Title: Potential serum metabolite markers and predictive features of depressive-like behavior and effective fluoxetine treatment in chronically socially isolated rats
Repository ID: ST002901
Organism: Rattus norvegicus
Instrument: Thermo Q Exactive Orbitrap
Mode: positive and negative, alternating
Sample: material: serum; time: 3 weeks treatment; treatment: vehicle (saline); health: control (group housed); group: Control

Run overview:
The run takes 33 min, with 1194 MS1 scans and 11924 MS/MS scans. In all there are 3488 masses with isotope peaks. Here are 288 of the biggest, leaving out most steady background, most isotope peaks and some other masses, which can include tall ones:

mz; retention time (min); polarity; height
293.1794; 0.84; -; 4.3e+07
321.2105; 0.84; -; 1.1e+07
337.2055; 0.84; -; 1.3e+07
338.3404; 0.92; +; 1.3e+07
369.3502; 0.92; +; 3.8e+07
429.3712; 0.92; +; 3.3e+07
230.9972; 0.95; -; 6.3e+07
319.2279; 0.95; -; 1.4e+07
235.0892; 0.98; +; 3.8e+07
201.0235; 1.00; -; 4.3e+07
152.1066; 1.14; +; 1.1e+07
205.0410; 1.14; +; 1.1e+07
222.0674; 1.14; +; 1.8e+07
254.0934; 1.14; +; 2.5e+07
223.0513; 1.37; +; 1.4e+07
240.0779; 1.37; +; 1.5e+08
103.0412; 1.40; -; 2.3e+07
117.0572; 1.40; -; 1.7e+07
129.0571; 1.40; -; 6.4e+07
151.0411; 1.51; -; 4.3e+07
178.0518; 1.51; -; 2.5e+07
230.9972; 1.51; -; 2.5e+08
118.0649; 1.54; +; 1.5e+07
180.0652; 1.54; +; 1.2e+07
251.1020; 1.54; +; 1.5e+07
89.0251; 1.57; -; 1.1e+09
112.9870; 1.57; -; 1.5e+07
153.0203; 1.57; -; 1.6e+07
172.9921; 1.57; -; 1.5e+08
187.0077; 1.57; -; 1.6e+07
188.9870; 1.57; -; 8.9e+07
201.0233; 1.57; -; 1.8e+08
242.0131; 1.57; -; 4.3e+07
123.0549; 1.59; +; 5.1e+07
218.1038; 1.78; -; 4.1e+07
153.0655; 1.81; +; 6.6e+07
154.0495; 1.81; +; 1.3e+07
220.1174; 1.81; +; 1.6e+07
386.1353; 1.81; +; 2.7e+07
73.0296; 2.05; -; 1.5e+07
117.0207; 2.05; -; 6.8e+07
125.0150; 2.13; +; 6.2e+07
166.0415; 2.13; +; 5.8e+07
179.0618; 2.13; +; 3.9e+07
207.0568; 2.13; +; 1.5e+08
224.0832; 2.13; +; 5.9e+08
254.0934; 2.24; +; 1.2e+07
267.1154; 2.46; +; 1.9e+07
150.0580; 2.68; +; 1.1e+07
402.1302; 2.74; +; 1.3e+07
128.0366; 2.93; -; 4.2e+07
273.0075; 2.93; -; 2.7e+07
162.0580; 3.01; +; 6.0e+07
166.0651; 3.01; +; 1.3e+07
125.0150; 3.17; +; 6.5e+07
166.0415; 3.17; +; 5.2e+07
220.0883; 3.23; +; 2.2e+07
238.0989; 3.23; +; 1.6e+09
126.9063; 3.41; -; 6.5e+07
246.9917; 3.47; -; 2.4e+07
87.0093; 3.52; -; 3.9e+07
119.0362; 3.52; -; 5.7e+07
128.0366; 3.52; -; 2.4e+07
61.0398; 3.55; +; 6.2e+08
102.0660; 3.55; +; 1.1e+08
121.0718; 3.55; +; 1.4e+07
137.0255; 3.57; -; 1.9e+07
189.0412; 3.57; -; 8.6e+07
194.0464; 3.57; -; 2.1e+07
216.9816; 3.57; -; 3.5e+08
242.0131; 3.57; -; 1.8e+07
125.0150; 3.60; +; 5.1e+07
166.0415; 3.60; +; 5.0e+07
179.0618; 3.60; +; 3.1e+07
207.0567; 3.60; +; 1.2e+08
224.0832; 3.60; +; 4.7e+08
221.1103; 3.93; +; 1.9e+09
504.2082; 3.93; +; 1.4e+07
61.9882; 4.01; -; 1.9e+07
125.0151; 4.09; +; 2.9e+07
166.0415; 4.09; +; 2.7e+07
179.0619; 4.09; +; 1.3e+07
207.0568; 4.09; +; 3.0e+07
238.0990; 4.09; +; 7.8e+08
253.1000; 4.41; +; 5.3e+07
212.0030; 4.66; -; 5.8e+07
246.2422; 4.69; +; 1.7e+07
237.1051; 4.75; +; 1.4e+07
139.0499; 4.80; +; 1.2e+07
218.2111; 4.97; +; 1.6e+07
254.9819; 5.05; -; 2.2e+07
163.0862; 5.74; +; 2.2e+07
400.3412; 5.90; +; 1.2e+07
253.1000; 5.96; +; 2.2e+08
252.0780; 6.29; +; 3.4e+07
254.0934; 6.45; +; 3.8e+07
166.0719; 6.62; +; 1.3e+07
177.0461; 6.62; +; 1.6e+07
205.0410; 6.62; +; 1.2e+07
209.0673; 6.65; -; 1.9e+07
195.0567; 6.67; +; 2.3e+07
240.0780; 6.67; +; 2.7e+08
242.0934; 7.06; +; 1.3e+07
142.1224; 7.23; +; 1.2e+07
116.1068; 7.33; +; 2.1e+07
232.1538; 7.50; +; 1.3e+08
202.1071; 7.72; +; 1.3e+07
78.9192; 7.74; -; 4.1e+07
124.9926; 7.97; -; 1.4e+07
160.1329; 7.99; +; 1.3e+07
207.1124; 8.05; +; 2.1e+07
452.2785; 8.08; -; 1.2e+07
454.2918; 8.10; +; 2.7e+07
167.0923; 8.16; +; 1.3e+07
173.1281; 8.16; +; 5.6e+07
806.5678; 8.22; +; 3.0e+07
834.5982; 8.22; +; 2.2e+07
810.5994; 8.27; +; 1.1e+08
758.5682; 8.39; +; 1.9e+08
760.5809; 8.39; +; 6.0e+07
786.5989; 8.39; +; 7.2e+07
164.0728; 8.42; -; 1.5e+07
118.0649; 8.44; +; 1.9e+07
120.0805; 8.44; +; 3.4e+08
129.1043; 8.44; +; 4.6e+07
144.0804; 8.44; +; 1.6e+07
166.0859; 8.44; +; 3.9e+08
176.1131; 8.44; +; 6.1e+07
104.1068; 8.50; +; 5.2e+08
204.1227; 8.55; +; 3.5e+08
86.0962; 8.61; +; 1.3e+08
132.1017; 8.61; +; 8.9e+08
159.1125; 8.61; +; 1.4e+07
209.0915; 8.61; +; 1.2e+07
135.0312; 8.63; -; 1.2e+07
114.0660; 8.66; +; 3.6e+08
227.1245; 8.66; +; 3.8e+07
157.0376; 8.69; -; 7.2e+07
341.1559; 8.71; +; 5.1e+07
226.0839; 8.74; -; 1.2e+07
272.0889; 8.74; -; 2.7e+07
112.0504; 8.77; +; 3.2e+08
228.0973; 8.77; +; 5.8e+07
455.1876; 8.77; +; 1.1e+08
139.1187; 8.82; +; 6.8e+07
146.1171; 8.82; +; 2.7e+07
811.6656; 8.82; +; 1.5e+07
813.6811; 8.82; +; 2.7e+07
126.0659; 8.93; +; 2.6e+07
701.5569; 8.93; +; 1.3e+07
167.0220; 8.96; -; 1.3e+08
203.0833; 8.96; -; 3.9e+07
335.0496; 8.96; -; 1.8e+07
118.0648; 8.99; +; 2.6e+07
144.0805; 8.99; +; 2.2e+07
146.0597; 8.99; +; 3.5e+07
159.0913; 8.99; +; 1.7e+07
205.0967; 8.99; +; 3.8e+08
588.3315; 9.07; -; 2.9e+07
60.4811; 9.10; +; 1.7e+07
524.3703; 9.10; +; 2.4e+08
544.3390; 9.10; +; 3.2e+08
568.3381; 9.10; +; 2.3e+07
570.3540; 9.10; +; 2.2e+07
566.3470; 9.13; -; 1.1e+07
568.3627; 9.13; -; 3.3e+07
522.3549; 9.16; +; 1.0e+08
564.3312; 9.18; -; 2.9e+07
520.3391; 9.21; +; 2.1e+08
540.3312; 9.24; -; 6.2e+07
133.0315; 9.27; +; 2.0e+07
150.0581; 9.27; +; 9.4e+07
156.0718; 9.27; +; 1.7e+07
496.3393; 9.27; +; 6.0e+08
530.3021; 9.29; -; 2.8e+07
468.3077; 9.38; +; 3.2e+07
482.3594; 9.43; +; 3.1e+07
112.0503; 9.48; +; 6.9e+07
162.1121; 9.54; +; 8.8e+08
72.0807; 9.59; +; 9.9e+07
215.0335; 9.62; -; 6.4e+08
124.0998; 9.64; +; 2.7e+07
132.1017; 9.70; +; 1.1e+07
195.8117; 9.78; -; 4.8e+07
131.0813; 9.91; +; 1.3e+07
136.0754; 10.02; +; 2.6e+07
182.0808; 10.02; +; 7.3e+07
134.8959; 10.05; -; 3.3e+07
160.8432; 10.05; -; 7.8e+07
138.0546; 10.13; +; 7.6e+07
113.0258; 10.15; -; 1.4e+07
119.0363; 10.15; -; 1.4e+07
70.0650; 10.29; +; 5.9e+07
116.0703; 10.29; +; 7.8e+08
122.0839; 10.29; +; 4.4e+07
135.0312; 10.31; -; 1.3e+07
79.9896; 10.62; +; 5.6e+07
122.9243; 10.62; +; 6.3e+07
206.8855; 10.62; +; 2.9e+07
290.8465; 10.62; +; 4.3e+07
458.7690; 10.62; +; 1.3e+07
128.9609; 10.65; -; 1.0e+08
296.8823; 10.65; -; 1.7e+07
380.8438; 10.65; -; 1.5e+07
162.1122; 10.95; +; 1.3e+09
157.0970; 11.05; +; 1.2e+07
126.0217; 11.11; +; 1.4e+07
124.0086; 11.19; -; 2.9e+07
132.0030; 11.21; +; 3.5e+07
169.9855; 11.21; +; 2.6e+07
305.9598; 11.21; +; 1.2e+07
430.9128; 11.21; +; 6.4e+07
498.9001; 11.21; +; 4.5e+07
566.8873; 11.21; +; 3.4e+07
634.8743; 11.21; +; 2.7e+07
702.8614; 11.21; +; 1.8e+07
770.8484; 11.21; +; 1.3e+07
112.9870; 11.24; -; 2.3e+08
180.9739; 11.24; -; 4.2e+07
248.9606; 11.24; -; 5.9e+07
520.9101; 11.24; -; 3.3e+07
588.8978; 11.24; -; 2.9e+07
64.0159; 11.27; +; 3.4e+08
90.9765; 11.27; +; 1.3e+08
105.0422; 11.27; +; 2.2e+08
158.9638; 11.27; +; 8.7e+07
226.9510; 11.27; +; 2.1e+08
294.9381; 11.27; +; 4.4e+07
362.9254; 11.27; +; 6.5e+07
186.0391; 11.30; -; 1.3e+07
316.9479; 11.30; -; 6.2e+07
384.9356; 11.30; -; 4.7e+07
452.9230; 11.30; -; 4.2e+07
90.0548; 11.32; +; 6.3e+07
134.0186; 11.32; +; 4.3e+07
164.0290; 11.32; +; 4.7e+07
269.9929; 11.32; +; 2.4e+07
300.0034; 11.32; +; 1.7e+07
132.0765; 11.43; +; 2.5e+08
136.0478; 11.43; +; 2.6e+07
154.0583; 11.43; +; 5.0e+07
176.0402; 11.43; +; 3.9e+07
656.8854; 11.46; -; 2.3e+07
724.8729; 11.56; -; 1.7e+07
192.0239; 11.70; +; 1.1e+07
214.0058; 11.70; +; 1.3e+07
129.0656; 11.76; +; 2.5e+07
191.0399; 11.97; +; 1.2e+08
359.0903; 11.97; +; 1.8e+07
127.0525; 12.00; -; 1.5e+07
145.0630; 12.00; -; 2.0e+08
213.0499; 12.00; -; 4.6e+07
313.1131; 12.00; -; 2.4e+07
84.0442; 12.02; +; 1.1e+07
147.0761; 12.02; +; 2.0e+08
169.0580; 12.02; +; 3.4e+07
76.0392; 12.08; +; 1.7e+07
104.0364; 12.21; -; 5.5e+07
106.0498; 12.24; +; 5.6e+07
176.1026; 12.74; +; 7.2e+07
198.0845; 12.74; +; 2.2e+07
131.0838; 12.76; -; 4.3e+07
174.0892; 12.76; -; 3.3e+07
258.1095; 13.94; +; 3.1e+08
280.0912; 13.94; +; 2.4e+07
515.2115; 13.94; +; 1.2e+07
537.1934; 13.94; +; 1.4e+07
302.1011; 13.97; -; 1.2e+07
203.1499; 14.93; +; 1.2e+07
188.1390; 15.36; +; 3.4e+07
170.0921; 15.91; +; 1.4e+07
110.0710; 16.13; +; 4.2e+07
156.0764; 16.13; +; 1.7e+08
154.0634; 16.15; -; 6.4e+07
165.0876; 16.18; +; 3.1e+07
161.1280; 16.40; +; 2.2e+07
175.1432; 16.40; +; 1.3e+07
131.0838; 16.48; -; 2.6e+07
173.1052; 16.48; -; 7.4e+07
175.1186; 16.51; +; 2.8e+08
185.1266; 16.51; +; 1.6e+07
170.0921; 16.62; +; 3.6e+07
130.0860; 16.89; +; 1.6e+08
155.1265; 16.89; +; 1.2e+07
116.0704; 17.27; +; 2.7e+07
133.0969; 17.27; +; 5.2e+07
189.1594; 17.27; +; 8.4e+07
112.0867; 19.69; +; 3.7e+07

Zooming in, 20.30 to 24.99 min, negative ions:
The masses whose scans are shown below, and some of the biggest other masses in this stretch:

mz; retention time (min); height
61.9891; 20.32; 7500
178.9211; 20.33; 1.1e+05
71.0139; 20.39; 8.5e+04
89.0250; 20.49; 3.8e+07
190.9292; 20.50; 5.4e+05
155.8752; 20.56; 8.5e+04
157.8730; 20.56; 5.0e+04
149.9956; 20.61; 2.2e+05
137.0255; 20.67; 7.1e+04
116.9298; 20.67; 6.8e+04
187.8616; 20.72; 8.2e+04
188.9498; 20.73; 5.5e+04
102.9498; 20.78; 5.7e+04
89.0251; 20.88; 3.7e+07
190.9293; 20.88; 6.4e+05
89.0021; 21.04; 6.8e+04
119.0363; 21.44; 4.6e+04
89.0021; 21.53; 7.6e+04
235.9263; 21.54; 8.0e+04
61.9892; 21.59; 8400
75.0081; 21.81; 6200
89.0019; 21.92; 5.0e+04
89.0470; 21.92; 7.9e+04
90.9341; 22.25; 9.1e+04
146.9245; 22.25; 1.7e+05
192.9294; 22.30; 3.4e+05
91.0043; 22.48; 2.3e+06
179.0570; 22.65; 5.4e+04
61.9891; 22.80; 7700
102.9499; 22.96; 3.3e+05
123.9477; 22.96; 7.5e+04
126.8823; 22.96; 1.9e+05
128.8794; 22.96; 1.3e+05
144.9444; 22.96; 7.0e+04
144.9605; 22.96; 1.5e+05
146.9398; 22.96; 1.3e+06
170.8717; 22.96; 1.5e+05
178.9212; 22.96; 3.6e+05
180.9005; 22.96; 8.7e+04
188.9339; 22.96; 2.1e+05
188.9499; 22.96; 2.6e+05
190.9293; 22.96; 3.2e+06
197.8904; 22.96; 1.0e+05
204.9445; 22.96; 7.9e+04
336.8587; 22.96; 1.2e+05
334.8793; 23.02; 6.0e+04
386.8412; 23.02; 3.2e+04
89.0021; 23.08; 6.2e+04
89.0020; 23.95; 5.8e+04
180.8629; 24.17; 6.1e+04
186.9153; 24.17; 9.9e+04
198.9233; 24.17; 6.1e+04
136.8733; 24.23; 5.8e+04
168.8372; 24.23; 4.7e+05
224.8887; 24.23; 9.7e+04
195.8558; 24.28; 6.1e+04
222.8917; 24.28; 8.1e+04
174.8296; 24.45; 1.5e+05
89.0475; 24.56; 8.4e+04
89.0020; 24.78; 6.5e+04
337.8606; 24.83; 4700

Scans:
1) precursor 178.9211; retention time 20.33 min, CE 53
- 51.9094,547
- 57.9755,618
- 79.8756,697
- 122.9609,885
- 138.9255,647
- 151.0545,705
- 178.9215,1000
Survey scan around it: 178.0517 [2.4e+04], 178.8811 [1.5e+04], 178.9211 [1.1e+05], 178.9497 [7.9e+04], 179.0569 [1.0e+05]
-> Likely inorganic or metal-containing ion. The spectrum may be mixed.

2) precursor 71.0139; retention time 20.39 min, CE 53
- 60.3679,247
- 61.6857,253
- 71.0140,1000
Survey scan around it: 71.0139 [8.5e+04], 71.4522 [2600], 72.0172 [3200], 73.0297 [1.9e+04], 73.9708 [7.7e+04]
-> Ion formula probably C3H3O2-. Another ion of the same compound would help confirm this.

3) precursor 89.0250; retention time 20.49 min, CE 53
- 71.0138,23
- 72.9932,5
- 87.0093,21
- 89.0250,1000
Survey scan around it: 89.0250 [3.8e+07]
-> C3H5O3-; most likely C3H6O3 as [M-H]-. No structure assigned.
Candidates for C3H6O3 [M-H]-, with the chance of each: Lactic acid, CC(O)C(=O)O (0.17); 1,1-dihydroxypropan-2-one, CC(=O)C(O)O (0.08); Dihydroxyacetone, O=C(CO)CO (0.06); prop-2-ene-1,1,2-triol, C=C(O)C(O)O (0.05); 3,3-dihydroxypropanal, O=CCC(O)O (0.04); other (0.60)
Fragment ions: 71.0138: C3H3O2- (loss of H2O); 72.9932: C2HO3- (loss of CH4); 89.0250: C3H5O3- precursor

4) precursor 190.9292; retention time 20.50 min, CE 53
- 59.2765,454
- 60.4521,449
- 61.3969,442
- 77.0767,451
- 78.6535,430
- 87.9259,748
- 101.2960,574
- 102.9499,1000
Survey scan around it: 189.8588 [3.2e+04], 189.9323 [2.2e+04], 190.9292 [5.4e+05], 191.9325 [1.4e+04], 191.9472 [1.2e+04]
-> Likely inorganic or metal-containing ion. A better scan would help confirm this.

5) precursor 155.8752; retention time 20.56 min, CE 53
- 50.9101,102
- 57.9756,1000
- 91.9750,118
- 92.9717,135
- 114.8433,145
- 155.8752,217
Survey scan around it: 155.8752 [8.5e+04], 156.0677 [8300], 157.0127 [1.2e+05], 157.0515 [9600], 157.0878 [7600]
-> Likely inorganic or metal-containing ion.

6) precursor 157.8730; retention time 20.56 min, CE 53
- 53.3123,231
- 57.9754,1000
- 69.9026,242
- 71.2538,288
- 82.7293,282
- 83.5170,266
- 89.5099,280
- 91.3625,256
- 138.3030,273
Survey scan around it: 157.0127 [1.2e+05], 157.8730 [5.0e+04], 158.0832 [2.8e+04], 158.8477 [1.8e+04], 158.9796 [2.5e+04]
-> Likely inorganic or metal-containing ion. A better scan would help confirm this.

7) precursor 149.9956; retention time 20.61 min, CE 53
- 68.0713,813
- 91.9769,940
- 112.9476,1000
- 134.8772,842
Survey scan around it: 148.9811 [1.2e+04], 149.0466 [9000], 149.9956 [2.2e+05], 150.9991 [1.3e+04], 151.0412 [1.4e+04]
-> Likely inorganic or metal-containing ion.

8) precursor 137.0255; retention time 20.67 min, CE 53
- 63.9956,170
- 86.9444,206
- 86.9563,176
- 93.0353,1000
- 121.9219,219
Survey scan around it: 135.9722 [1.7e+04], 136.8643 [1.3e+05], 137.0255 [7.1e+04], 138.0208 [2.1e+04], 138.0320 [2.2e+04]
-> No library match. No formula scored well. Neutral losses: CO2 to 93.0353. The spectrum may be mixed.

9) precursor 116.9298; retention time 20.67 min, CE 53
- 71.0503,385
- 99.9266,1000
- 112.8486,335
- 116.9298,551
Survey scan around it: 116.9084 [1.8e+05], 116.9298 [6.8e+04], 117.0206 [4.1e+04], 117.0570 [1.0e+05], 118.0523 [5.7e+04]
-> Likely inorganic or metal-containing ion. A better scan would help confirm this. The spectrum may be mixed.

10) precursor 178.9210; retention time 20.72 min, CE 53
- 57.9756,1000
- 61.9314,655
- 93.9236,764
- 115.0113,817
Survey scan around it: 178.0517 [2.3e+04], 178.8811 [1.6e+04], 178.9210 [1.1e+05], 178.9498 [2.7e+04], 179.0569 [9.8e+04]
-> Likely inorganic or metal-containing ion. The spectrum may be mixed.

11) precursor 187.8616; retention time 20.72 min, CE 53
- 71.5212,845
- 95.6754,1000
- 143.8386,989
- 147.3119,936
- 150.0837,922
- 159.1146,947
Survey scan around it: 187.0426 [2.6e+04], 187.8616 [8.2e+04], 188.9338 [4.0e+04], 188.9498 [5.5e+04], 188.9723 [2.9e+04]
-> Likely inorganic or metal-containing ion. A better scan would help confirm this.

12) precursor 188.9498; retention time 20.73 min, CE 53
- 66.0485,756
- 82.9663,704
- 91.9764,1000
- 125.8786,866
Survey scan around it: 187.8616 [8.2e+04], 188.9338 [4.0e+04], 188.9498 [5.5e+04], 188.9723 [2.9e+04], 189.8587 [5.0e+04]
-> Likely inorganic or metal-containing ion. The spectrum may be mixed.

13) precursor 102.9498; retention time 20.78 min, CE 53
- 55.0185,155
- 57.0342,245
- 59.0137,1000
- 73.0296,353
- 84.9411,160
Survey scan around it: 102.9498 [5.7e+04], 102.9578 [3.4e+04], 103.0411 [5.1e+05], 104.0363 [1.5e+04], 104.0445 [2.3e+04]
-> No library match. No formula scored well. The spectrum may be mixed.

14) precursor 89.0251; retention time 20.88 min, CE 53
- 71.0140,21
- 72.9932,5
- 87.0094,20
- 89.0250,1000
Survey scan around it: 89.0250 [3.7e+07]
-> C3H5O3-; most likely C3H6O3 as [M-H]-. No structure assigned.
Candidates for C3H6O3 [M-H]-, with the chance of each: Lactic acid, CC(O)C(=O)O (0.17); 1,1-dihydroxypropan-2-one, CC(=O)C(O)O (0.08); Dihydroxyacetone, O=C(CO)CO (0.06); prop-2-ene-1,1,2-triol, C=C(O)C(O)O (0.05); 3,3-dihydroxypropanal, O=CCC(O)O (0.04); other (0.60)
Fragment ions: 71.0140: C3H3O2- (loss of H2O); 72.9932: C2HO3- (loss of CH4); 89.0250: C3H5O3- precursor

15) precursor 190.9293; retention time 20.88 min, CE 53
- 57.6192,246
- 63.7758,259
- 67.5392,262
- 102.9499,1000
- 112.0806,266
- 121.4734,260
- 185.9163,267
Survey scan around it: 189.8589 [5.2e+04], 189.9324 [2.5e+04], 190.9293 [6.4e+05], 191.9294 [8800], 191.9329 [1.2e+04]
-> Likely inorganic or metal-containing ion. A better scan would help confirm this.

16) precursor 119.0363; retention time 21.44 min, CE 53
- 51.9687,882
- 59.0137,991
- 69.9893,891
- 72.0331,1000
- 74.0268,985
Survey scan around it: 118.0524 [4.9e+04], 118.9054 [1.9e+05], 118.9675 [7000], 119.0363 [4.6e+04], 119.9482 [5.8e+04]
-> Ion formula probably C5H3N4-. Much of the strong signal is not assigned to this ion. The spectrum may be mixed.

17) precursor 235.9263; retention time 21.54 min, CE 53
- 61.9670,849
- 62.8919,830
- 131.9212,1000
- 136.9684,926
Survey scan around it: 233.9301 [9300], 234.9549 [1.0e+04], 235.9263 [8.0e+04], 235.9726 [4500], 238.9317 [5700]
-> Likely inorganic or metal-containing ion.

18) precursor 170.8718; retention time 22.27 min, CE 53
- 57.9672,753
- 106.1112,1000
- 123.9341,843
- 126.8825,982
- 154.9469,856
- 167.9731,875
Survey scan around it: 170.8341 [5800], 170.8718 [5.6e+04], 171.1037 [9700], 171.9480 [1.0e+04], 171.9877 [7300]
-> Likely inorganic or metal-containing ion.

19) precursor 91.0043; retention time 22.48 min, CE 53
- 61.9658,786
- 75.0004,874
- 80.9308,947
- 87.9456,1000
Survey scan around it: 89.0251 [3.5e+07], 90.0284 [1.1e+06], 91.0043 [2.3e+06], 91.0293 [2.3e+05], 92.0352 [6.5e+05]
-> Likely inorganic or metal-containing ion.

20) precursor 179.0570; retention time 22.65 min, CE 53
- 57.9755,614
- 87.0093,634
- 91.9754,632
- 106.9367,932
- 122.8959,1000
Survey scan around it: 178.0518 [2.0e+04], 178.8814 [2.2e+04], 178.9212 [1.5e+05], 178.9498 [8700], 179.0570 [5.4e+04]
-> Ion formula probably C7H7N4O2-. Another ion of the same compound would help confirm this. Much of the strong signal is not assigned to this ion. The spectrum may be mixed.

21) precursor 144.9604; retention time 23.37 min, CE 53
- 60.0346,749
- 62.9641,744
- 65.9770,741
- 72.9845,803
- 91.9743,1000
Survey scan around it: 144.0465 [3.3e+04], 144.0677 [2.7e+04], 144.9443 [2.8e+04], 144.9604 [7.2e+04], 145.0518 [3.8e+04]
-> Likely inorganic or metal-containing ion. The spectrum may be mixed.

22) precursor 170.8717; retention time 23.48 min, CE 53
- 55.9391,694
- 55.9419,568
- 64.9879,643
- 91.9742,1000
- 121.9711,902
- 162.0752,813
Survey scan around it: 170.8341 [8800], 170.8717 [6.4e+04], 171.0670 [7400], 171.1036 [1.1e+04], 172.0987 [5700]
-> Likely inorganic or metal-containing ion.

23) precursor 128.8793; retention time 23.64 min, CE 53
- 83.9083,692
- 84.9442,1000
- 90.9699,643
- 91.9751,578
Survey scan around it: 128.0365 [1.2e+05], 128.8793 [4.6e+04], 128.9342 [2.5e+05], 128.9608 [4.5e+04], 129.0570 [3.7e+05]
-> Likely inorganic or metal-containing ion. The spectrum may be mixed.

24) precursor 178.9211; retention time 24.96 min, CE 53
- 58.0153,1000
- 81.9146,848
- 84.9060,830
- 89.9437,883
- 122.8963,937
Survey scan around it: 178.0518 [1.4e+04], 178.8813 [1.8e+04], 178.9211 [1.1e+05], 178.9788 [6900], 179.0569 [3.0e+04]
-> Likely inorganic or metal-containing ion.

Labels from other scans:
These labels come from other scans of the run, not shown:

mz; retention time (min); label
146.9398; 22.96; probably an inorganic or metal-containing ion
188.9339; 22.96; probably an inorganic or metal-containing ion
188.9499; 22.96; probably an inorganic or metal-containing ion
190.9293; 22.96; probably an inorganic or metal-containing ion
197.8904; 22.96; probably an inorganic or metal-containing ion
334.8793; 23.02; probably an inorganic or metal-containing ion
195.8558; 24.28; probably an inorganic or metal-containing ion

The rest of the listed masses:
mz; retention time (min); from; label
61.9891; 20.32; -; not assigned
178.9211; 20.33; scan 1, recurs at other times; probably an inorganic or metal-containing ion (perhaps background, or a peak's tail)
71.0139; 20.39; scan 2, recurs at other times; tentatively C3H3O2- (perhaps background, or a peak's tail)
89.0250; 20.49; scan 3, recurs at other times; probably C3H6O3 [M-H]- (perhaps background, or a peak's tail)
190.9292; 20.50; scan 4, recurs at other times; probably an inorganic or metal-containing ion (perhaps background, or a peak's tail)
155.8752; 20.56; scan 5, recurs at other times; probably an inorganic or metal-containing ion (perhaps background, or a peak's tail)
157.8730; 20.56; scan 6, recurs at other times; probably an inorganic or metal-containing ion (perhaps background, or a peak's tail)
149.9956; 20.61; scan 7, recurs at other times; probably an inorganic or metal-containing ion (perhaps background, or a peak's tail)
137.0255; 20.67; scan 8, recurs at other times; not assigned (perhaps background, or a peak's tail)
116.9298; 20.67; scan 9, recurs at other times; probably an inorganic or metal-containing ion (perhaps background, or a peak's tail)
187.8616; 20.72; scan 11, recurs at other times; probably an inorganic or metal-containing ion (perhaps background, or a peak's tail)
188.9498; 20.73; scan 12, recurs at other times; probably an inorganic or metal-containing ion (perhaps background, or a peak's tail)
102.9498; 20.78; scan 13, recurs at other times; not assigned (perhaps background, or a peak's tail)
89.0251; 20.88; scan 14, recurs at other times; probably C3H6O3 [M-H]- (perhaps background, or a peak's tail)
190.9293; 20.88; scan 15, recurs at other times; probably an inorganic or metal-containing ion (perhaps background, or a peak's tail)
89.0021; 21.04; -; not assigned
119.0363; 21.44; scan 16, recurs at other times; tentatively C5H3N4- (the spectrum may be mixed) (perhaps background, or a peak's tail)
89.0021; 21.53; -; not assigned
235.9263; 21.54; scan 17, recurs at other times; probably an inorganic or metal-containing ion (perhaps background, or a peak's tail)
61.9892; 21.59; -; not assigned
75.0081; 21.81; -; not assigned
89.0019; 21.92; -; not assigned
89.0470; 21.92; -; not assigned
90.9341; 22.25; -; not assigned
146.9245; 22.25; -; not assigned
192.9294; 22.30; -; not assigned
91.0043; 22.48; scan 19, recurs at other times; probably an inorganic or metal-containing ion (perhaps background, or a peak's tail)
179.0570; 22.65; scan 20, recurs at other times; tentatively C7H7N4O2- (the spectrum may be mixed) (perhaps background, or a peak's tail)
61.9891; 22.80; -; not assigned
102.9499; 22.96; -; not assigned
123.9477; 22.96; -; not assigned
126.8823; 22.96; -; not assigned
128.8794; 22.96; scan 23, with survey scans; probably an isotope peak of 126.8823
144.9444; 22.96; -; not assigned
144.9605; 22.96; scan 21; probably an inorganic or metal-containing ion
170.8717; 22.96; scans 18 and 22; probably an inorganic or metal-containing ion
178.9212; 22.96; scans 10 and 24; probably an inorganic or metal-containing ion
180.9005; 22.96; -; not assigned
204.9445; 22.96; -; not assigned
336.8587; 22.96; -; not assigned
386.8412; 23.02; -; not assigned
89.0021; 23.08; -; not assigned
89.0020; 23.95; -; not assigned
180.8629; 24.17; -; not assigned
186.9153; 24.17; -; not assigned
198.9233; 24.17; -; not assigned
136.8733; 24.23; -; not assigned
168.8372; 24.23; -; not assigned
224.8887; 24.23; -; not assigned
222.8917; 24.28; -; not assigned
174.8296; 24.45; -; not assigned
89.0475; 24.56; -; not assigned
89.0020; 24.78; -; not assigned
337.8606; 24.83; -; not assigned